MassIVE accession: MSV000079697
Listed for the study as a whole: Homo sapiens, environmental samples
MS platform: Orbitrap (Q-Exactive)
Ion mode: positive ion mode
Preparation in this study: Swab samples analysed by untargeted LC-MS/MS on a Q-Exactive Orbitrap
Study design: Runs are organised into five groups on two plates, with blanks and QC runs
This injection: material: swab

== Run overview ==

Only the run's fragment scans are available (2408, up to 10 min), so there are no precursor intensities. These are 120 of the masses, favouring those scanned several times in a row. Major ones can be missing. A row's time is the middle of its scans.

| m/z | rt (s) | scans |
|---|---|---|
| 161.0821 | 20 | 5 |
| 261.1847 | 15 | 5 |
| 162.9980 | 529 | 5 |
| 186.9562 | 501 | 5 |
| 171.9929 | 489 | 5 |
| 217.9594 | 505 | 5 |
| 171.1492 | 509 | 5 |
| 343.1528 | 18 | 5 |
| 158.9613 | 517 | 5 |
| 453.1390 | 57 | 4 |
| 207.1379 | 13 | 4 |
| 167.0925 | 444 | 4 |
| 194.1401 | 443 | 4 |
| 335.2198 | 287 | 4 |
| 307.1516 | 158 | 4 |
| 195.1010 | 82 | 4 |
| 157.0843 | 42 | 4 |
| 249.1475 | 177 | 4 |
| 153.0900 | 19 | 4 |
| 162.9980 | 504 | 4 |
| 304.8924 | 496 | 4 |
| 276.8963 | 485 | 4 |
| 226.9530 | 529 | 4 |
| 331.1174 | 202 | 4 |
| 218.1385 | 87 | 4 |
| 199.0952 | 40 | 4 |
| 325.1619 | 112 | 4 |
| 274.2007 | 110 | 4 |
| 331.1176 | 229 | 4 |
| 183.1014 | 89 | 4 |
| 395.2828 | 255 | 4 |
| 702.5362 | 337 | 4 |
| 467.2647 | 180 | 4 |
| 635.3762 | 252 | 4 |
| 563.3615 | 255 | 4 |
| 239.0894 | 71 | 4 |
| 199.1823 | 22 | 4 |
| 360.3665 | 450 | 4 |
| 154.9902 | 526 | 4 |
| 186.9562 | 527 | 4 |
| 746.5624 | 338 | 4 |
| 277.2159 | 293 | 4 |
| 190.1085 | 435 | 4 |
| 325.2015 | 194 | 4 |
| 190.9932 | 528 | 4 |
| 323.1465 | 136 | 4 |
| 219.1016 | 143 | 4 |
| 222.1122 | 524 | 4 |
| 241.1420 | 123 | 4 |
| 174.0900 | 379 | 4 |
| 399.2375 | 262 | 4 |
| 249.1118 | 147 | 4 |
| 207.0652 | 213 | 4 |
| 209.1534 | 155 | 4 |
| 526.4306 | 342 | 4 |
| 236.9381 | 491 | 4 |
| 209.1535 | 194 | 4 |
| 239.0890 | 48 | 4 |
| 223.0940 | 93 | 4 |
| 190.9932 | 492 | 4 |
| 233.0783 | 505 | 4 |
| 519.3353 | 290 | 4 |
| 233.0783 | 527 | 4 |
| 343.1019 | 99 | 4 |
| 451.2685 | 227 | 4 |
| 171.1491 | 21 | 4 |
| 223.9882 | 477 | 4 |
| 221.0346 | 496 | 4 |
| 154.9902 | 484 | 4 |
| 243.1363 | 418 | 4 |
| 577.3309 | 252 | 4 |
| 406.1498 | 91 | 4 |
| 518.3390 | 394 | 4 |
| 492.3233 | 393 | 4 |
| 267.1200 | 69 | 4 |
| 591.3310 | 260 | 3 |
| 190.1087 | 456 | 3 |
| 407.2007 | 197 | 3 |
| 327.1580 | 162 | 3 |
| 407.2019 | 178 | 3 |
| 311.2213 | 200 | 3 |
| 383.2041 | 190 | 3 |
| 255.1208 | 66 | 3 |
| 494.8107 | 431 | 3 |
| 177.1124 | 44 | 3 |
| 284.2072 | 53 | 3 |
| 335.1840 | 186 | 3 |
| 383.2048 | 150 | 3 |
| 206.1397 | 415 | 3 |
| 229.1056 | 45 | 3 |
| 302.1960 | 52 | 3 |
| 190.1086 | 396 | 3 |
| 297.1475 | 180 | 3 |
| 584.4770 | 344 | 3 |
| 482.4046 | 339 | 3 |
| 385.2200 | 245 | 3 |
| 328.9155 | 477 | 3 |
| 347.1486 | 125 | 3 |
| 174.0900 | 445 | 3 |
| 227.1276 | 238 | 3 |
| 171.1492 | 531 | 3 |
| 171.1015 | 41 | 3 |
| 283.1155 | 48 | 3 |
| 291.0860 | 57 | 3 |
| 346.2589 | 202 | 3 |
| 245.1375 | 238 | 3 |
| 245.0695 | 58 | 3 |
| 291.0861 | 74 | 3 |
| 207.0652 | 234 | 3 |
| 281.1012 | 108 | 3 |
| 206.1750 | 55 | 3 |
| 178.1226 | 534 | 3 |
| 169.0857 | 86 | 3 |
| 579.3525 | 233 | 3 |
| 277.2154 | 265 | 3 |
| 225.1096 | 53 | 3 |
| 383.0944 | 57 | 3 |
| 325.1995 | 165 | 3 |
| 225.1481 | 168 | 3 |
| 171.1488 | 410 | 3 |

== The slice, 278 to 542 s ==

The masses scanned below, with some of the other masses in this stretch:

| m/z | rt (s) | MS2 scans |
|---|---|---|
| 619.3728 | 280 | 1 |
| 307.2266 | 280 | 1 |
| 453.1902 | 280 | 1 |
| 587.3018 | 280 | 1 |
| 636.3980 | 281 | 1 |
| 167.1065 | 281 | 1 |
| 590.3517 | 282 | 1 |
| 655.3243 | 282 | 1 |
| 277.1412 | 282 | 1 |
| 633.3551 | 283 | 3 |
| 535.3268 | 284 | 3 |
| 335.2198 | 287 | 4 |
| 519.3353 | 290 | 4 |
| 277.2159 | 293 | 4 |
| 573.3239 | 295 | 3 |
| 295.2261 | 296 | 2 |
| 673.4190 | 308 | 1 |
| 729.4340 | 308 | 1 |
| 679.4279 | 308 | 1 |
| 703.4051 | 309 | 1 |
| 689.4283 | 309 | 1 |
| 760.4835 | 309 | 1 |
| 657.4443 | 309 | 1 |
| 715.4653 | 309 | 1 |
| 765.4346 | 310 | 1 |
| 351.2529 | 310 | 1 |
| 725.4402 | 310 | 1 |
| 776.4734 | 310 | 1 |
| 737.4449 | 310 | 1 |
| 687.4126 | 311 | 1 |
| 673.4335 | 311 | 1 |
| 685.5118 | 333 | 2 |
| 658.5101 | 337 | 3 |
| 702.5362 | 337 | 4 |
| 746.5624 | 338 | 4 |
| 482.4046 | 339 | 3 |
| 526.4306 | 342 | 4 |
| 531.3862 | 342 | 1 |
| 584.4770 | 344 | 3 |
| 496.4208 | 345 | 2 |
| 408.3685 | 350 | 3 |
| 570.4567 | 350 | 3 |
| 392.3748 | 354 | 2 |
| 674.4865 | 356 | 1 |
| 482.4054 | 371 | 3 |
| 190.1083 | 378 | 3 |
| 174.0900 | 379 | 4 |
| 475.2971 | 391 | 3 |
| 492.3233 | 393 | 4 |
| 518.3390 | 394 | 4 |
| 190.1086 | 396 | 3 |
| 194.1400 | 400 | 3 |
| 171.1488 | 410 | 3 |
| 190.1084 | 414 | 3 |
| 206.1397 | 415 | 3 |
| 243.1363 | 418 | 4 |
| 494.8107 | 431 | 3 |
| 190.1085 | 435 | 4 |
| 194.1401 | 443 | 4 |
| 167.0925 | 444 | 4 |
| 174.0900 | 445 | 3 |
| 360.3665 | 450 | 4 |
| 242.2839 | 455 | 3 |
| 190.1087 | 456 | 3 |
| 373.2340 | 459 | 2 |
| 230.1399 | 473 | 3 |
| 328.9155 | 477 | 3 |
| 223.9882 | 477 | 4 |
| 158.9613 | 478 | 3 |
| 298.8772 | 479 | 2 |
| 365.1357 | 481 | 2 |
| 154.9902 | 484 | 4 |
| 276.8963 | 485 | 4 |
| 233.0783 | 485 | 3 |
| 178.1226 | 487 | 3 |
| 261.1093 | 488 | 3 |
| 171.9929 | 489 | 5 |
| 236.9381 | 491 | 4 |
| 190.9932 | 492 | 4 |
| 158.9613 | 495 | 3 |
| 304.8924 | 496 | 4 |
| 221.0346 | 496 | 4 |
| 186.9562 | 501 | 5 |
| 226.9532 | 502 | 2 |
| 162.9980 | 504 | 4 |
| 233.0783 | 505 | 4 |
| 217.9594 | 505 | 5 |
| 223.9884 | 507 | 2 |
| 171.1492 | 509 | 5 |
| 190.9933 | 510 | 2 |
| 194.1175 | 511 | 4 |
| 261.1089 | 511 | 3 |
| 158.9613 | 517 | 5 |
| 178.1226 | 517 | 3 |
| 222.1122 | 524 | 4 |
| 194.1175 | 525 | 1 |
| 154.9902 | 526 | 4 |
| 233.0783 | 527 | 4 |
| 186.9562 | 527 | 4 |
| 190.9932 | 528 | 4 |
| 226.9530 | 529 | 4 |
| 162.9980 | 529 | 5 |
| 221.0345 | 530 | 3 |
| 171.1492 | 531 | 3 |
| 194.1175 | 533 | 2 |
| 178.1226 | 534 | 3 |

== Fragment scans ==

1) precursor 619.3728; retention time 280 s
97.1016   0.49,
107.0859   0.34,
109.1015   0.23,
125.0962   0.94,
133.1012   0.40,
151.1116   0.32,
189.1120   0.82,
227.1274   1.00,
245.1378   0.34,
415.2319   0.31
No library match. No confident formula. By mass alone: 151.1116 C10H15O+, 109.1015 C8H13+, 107.0859 C8H11+, 97.1016 C7H13+.

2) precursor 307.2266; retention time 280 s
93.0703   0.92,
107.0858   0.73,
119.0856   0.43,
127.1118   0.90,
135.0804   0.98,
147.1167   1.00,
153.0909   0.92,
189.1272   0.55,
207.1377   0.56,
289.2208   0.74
Ion C19H31O3+, likely [M+H]+ of C19H30O3; structure open.
Annotated peaks:
- 207.1377 C13H19O2+
- 189.1272 C13H17O+
- 147.1167 C11H15+
- 127.1118 C8H15O+
- 119.0856 C9H11+
- 107.0858 C8H11+
- 93.0703 C7H9+

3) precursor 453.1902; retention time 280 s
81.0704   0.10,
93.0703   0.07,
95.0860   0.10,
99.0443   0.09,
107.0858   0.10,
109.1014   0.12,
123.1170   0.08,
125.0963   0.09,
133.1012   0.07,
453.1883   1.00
The ion is best explained as C26H29O7+.
Annotated peaks:
- 453.1883 precursor
- 123.1170 C9H15+
- 109.1014 C8H13+
- 107.0858 C8H11+
- 99.0443 C5H7O2+
- 95.0860 C7H11+
- 93.0703 C7H9+
- 81.0704 C6H9+

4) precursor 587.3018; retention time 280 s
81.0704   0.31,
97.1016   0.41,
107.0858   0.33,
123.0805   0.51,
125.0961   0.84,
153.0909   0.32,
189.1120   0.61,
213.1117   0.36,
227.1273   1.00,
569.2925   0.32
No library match. Candidate ion formulas, none certain: C24H47N2O14+ 0.61; C27H48NaO12+ 0.12. Top candidate: [M+H]+ of C24H46N2O14. If C24H47N2O14+: assigned ions: 569.2925 C24H45N2O13+, 227.1273 C12H19O4+, 213.1117 C11H17O4+, 189.1120 C9H17O4+, 107.0858 C8H11+, 97.1016 C7H13+, 81.0704 C6H9+. Precursor loses H2O to 569.2925.

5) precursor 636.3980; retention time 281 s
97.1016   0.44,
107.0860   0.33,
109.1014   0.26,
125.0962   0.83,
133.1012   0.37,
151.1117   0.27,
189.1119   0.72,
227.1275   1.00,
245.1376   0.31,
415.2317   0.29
Best ion formula, uncertain: C31H58NO12+.
Annotated peaks:
- 415.2317 C21H35O8+
- 245.1376 C12H21O5+
- 227.1275 C12H19O4+
- 189.1119 C9H17O4+
- 151.1117 C10H15O+
- 109.1014 C8H13+
- 107.0860 C8H11+
- 97.1016 C7H13+

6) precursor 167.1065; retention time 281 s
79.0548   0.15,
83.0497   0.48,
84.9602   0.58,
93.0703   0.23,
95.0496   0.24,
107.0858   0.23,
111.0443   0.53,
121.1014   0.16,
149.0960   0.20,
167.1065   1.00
Ion C10H15O2+, likely [M+H]+ of C10H14O2; structure open.
Annotated peaks:
- 167.1065 precursor
- 111.0443 C6H7O2+
- 107.0858 C8H11+
- 95.0496 C6H7O+
- 93.0703 C7H9+
- 83.0497 C5H7O+
- 79.0548 C6H7+

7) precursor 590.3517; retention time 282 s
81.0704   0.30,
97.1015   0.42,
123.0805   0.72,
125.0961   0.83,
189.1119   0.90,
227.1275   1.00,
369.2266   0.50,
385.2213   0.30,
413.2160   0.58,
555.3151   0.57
Best ion formula, uncertain: C29H52NO11+.
Annotated peaks:
- 555.3151 C29H47O10+
- 413.2160 C21H33O8+
- 385.2213 C20H33O7+
- 369.2266 C20H33O6+
- 227.1275 C12H19O4+
- 189.1119 C9H17O4+
- 97.1015 C7H13+
- 81.0704 C6H9+

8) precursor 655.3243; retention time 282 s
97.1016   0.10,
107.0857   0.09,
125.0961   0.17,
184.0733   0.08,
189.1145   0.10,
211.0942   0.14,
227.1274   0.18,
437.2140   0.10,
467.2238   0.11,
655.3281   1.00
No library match. No confident formula. By mass alone: 107.0857 C8H11+, 97.1016 C7H13+.

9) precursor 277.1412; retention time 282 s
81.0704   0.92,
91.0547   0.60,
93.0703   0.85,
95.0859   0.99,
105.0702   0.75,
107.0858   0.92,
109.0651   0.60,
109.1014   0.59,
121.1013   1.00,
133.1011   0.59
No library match. No confident formula. By mass alone: 109.1014 C8H13+, 109.0651 C7H9O+, 107.0858 C8H11+, 105.0702 C8H9+, 95.0859 C7H11+, 93.0703 C7H9+, 91.0547 C7H7+, 81.0704 C6H9+. Commonly read as 91.0547 (benzyl or tropylium), though other structures fit.

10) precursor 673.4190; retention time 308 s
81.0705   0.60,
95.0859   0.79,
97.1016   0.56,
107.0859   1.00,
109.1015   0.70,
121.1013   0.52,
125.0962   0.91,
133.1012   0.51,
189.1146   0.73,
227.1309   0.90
Best ion formula, uncertain: C31H62NO14+. The selected precursor is its M+1 isotope peak.

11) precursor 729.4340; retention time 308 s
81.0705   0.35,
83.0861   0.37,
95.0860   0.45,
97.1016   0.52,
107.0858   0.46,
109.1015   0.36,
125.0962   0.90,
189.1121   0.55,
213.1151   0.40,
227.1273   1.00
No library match. Candidate ion formulas, none certain: C45H61O8+ 0.10. By mass alone: 109.1015 C8H13+, 107.0858 C8H11+, 97.1016 C7H13+, 95.0860 C7H11+, 83.0861 C6H11+.

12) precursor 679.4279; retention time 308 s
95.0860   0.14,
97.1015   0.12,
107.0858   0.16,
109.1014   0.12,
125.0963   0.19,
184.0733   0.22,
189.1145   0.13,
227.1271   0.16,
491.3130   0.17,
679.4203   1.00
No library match. No confident formula. By mass alone: 109.1014 C8H13+, 107.0858 C8H11+, 97.1015 C7H13+, 95.0860 C7H11+.

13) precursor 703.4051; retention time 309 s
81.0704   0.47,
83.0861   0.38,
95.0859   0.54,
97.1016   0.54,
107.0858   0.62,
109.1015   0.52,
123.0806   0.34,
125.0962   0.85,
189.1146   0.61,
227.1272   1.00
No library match. Candidate ion formulas, none certain: C39H59O11+ 0.81. Top candidate: [M+H]+ of C39H58O11. If C39H59O11+: fragment formulas: 227.1272 C12H19O4+, 109.1015 C8H13+, 107.0858 C8H11+, 97.1016 C7H13+, 95.0859 C7H11+, 83.0861 C6H11+, 81.0704 C6H9+.

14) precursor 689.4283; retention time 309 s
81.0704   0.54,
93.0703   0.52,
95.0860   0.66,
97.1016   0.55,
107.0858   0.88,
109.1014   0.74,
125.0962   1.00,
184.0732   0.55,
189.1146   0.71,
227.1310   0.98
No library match. No confident formula. By mass alone: 109.1014 C8H13+, 107.0858 C8H11+, 97.1016 C7H13+, 95.0860 C7H11+, 93.0703 C7H9+, 81.0704 C6H9+.

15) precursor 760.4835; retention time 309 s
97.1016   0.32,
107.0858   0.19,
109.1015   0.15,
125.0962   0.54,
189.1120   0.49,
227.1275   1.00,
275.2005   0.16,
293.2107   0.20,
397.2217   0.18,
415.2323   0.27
Ion C39H70NO13+, likely [M+NH4]+ of C39H66O13; structure open.
Annotated peaks:
- 415.2323 C21H35O8+
- 397.2217 C21H33O7+
- 293.2107 C18H29O3+
- 275.2005 C18H27O2+
- 227.1275 C12H19O4+
- 189.1120 C9H17O4+
- 109.1015 C8H13+
- 107.0858 C8H11+
- 97.1016 C7H13+

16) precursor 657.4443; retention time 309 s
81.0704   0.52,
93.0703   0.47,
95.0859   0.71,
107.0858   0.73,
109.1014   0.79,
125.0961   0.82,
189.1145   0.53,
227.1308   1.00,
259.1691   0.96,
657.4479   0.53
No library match. No confident formula. By mass alone: 109.1014 C8H13+, 107.0858 C8H11+, 95.0859 C7H11+, 93.0703 C7H9+, 81.0704 C6H9+.

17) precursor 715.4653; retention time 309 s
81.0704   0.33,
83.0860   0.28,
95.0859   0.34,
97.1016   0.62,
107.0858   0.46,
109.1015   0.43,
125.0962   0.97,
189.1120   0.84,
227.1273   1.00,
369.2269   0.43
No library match. Candidate ion formulas, none certain: C37H68N2O9P+ 0.15. By mass alone: 109.1015 C8H13+, 107.0858 C8H11+, 97.1016 C7H13+, 95.0859 C7H11+, 83.0860 C6H11+, 81.0704 C6H9+.

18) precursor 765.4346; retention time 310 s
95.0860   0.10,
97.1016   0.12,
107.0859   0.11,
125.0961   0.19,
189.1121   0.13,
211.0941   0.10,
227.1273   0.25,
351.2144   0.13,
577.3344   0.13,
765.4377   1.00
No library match. No confident formula. By mass alone: 107.0859 C8H11+, 97.1016 C7H13+, 95.0860 C7H11+.

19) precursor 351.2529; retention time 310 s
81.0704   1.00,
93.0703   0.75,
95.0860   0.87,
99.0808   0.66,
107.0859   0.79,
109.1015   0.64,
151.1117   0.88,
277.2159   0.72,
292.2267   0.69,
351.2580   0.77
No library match. No confident formula. By mass alone: 151.1117 C10H15O+, 109.1015 C8H13+, 107.0859 C8H11+, 99.0808 C6H11O+, 95.0860 C7H11+, 93.0703 C7H9+, 81.0704 C6H9+.

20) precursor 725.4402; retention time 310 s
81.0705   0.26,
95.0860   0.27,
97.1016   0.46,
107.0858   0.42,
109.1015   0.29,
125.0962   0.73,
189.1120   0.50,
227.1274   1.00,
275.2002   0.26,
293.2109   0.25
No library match. Candidate ion formulas, none certain: C46H61O7+ 0.53. Top candidate: [M+H]+ of C46H60O7. If C46H61O7+: fragments: 293.2109 C18H29O3+, 275.2002 C18H27O2+, 227.1274 C12H19O4+, 189.1120 C9H17O4+, 109.1015 C8H13+, 107.0858 C8H11+, 97.1016 C7H13+, 95.0860 C7H11+, 81.0705 C6H9+.

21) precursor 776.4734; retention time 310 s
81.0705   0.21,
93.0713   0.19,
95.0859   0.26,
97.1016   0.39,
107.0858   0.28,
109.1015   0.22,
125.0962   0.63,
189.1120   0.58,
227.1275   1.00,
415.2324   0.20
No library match. No confident formula. By mass alone: 109.1015 C8H13+, 107.0858 C8H11+, 97.1016 C7H13+, 95.0859 C7H11+.

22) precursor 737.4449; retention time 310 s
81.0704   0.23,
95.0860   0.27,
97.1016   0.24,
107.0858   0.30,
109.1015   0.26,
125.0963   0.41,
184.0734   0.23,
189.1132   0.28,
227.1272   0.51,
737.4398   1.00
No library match. Candidate ion formulas, none certain: C40H65O12+ 0.34. By mass alone: 109.1015 C8H13+, 107.0858 C8H11+, 97.1016 C7H13+, 95.0860 C7H11+, 81.0704 C6H9+.

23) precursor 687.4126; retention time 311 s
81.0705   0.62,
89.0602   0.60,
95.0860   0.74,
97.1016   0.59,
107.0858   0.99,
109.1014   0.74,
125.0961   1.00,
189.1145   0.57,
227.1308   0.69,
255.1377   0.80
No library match. No confident formula. By mass alone: 109.1014 C8H13+, 107.0858 C8H11+, 97.1016 C7H13+, 95.0860 C7H11+, 89.0602 C4H9O2+. Commonly read as 89.0602 (polyethylene glycol unit), though other structures fit.

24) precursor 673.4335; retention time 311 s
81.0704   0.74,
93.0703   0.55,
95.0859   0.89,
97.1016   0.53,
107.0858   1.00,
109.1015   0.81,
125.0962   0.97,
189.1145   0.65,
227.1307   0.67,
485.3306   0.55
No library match. No confident formula. By mass alone: 109.1015 C8H13+, 107.0858 C8H11+, 97.1016 C7H13+, 95.0859 C7H11+, 93.0703 C7H9+, 81.0704 C6H9+.

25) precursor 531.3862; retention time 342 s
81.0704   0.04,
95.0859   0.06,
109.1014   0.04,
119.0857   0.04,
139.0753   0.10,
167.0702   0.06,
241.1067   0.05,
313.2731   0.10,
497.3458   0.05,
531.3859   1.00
Ion C27H56NaO8+, likely [M+Na]+ of C27H56O8; structure open. Likely class: Organooxygen compounds. Another ion of the same compound would help confirm this.
Annotated peaks:
- 531.3859 precursor
- 313.2731 C19H37O3+
- 167.0702 C9H11O3+
- 139.0753 C8H11O2+
- 119.0857 C9H11+
- 109.1014 C8H13+
- 95.0859 C7H11+
- 81.0704 C6H9+

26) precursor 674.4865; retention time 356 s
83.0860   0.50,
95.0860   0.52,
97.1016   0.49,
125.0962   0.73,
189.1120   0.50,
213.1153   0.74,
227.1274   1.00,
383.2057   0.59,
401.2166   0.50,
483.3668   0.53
The ion is C36H68NO10+.
Annotated peaks:
- 483.3668 C28H51O6+
- 401.2166 C20H33O8+
- 227.1274 C12H19O4+
- 213.1153 C14H15NO+•
- 189.1120 C9H17O4+
- 97.1016 C7H13+
- 95.0860 C7H11+
- 83.0860 C6H11+

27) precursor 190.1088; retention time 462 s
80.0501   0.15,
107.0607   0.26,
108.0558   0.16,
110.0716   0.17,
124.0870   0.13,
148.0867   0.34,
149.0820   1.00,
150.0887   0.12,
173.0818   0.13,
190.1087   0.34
The ion is C9H12N5+.
Annotated peaks:
- 190.1087 precursor
- 173.0818 C9H9N4+
- 149.0820 C7H9N4+
- 148.0867 C8H10N3+
- 124.0870 C6H10N3+
- 110.0716 C5H8N3+
- 108.0558 C5H6N3+
- 107.0607 C6H7N2+
- 80.0501 C5H6N+

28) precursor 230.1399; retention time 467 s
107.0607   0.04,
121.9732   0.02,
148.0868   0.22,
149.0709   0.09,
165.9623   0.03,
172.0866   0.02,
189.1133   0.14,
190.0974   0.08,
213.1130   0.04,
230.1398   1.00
The ion is C12H16N5+.
Annotated peaks:
- 230.1398 precursor
- 213.1130 C12H13N4+
- 189.1133 C10H13N4+
- 172.0866 C10H10N3+
- 148.0868 C8H10N3+
- 107.0607 C6H7N2+

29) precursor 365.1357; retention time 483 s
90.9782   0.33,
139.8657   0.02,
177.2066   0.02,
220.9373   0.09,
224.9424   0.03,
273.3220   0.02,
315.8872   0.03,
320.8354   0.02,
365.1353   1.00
The ion is C20H22NaO5+. Another ion of the same compound would help confirm this.
Annotated peaks:
- 365.1353 precursor
- 90.9782 C3NaO2+

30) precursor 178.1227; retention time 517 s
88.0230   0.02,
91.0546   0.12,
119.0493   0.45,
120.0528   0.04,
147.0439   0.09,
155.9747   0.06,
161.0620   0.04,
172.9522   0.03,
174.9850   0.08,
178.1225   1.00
The ion is C11H16NO+.
Annotated peaks:
- 178.1225 precursor
- 119.0493 C8H7O+
- 91.0546 C7H7+

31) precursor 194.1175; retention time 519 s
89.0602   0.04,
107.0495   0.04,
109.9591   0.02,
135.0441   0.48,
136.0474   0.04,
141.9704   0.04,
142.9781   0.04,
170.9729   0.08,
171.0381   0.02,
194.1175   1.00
The ion is C11H16NO2+.
Annotated peaks:
- 194.1175 precursor
- 135.0441 C8H7O2+
- 107.0495 C7H7O+

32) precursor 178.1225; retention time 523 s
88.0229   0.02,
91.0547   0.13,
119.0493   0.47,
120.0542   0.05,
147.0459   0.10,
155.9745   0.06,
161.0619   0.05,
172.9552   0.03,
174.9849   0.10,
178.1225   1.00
The ion is C11H16NO+.
Annotated peaks:
- 178.1225 precursor
- 119.0493 C8H7O+
- 91.0547 C7H7+

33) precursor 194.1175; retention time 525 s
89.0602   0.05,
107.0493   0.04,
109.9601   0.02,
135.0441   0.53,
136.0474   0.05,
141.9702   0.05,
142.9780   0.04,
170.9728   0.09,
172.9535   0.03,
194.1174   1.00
The ion is C11H16NO2+.
Annotated peaks:
- 194.1174 precursor
- 135.0441 C8H7O2+
- 107.0493 C7H7O+

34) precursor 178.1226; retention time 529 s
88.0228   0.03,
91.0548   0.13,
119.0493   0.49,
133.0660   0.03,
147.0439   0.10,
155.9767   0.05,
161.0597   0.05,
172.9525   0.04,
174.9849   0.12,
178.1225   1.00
The ion is C11H16NO+.
Annotated peaks:
- 178.1225 precursor
- 119.0493 C8H7O+
- 91.0548 C7H7+

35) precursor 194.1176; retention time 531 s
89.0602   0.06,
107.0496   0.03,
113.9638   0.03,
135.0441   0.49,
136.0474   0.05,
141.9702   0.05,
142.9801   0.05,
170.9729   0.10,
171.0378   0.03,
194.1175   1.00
The ion is C11H16NO2+.
Annotated peaks:
- 194.1175 precursor
- 135.0441 C8H7O2+
- 107.0496 C7H7O+

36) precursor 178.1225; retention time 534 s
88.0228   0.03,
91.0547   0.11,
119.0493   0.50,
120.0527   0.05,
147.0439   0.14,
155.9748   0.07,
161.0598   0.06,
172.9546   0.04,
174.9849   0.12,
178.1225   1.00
The ion is C11H16NO+.
Annotated peaks:
- 178.1225 precursor
- 119.0493 C8H7O+
- 91.0547 C7H7+

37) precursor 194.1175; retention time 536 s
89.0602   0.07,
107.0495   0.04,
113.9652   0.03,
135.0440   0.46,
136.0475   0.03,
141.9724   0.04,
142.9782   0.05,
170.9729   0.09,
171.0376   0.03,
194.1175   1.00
The ion is C11H16NO2+.
Annotated peaks:
- 194.1175 precursor
- 135.0440 C8H7O2+
- 107.0495 C7H7O+

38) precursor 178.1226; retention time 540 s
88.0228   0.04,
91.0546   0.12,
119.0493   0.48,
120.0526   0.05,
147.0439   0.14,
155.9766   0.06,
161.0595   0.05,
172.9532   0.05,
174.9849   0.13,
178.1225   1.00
The ion is C11H16NO+.
Annotated peaks:
- 178.1225 precursor
- 119.0493 C8H7O+
- 91.0546 C7H7+

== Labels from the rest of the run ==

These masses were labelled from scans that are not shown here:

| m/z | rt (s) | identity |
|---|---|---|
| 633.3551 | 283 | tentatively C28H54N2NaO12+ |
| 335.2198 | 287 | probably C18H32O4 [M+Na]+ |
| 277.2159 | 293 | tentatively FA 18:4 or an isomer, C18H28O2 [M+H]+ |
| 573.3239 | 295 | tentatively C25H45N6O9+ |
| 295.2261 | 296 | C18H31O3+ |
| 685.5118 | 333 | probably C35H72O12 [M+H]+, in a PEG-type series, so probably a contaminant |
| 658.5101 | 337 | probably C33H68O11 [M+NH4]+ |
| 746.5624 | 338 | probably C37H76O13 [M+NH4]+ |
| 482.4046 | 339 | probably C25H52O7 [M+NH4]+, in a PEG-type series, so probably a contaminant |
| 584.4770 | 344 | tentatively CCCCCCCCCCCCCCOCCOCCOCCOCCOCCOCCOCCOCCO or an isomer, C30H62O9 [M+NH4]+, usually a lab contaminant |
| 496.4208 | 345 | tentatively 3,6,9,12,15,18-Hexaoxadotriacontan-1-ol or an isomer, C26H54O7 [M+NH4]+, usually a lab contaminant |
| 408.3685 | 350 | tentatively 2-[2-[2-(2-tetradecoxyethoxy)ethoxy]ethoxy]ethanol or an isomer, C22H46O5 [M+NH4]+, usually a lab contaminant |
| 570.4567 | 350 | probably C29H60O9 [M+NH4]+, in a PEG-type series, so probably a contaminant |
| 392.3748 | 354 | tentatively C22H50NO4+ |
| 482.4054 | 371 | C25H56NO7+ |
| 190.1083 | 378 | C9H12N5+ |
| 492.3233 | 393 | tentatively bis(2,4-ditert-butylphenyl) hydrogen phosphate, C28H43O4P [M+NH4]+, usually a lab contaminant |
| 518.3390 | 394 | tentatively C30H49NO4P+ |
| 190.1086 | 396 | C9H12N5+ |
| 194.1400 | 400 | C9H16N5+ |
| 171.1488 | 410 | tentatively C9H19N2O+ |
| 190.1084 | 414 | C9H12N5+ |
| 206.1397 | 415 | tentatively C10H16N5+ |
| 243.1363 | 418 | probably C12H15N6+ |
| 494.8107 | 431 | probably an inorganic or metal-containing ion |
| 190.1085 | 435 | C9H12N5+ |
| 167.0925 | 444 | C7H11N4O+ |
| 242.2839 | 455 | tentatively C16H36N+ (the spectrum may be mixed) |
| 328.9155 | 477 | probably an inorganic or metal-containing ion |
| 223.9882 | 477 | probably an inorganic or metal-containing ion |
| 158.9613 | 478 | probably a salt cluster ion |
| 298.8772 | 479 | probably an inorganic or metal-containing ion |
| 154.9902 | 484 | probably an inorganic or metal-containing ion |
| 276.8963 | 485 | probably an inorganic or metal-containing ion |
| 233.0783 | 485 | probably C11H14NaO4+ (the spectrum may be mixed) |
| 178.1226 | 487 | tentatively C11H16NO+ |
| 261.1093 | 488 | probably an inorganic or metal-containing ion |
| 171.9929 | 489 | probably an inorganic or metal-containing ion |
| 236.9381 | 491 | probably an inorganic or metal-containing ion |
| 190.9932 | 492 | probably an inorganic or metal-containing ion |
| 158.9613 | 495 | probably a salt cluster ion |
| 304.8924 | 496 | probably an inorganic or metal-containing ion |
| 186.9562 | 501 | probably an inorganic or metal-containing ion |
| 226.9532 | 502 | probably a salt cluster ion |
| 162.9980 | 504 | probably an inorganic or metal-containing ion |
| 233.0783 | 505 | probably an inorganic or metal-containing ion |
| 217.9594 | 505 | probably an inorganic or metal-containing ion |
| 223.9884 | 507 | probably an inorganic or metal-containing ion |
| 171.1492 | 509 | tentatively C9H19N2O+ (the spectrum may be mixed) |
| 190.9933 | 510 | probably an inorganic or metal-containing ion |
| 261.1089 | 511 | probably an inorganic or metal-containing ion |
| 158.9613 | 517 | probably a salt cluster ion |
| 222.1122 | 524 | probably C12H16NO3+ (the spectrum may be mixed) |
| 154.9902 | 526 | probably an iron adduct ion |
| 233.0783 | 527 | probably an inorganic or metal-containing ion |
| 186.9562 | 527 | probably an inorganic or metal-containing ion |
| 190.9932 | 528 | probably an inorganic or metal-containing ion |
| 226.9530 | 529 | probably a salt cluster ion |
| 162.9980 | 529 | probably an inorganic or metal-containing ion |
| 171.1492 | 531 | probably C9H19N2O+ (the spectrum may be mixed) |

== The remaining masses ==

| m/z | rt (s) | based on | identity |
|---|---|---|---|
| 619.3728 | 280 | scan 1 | not assigned |
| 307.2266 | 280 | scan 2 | probably C19H30O3 [M+H]+ |
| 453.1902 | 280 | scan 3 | C26H29O7+ |
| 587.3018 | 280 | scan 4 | not assigned |
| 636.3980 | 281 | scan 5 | tentatively C31H58NO12+ |
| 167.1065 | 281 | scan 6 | probably C10H14O2 [M+H]+ |
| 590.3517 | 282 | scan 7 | tentatively C29H52NO11+ |
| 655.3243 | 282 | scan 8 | not assigned |
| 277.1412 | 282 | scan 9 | not assigned |
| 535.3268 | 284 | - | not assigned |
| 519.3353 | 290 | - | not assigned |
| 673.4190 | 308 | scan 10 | perhaps an isotope peak of C31H62NO14+ |
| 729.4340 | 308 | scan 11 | not assigned |
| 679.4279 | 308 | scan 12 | not assigned |
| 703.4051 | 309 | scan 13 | not assigned |
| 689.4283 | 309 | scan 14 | not assigned |
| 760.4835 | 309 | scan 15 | probably C39H66O13 [M+NH4]+ |
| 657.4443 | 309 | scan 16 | not assigned |
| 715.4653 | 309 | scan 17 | not assigned |
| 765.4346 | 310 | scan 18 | not assigned |
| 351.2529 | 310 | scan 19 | not assigned |
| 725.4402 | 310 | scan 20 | not assigned |
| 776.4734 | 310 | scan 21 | not assigned |
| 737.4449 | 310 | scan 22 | not assigned |
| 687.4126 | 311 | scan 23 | not assigned |
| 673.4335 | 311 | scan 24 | not assigned |
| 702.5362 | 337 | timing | probably [M+NH4]+ of the molecule that gives 685.5118 (C35H72O12), in a PEG-type series, so probably a contaminant |
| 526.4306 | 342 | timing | probably [M+NH4]+ of the molecule that gives 531.3862 (C27H56O8) |
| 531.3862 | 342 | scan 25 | probably C27H56O8 [M+Na]+ |
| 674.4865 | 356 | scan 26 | C36H68NO10+ |
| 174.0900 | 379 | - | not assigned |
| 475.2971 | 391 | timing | probably [M+H]+ of the molecule that gives 492.3233 (C28H43O4P), usually a lab contaminant |
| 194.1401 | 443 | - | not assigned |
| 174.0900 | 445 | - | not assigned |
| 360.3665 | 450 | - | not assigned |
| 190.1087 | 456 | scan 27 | C9H12N5+ |
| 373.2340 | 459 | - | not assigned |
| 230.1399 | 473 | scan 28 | C12H16N5+ |
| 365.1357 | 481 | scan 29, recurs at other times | probably C20H22NaO5+ (perhaps background, or a peak's tail) |
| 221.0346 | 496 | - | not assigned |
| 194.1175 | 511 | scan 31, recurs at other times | C11H16NO2+ (perhaps background, or a peak's tail) |
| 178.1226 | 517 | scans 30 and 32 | C11H16NO+ |
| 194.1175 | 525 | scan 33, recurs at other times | C11H16NO2+ (perhaps background, or a peak's tail) |
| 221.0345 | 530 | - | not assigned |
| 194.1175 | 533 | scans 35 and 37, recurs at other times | C11H16NO2+ (perhaps background, or a peak's tail) |
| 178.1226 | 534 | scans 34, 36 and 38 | C11H16NO+ |

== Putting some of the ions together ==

- At 333 s, 2 masses probably come from one molecule, C35H72O12, in a PEG-type series, so probably a contaminant: 685.5118 [M+H]+ and 702.5362 [M+NH4]+.
- At 342 s, 2 masses probably come from one molecule, C27H56O8: 531.3862 [M+Na]+ and 526.4306 [M+NH4]+.
- At 393 s, 2 masses probably come from one molecule, tentatively bis(2,4-ditert-butylphenyl) hydrogen phosphate (C28H43O4P), usually a lab contaminant: 492.3233 [M+NH4]+ and 475.2971 [M+H]+.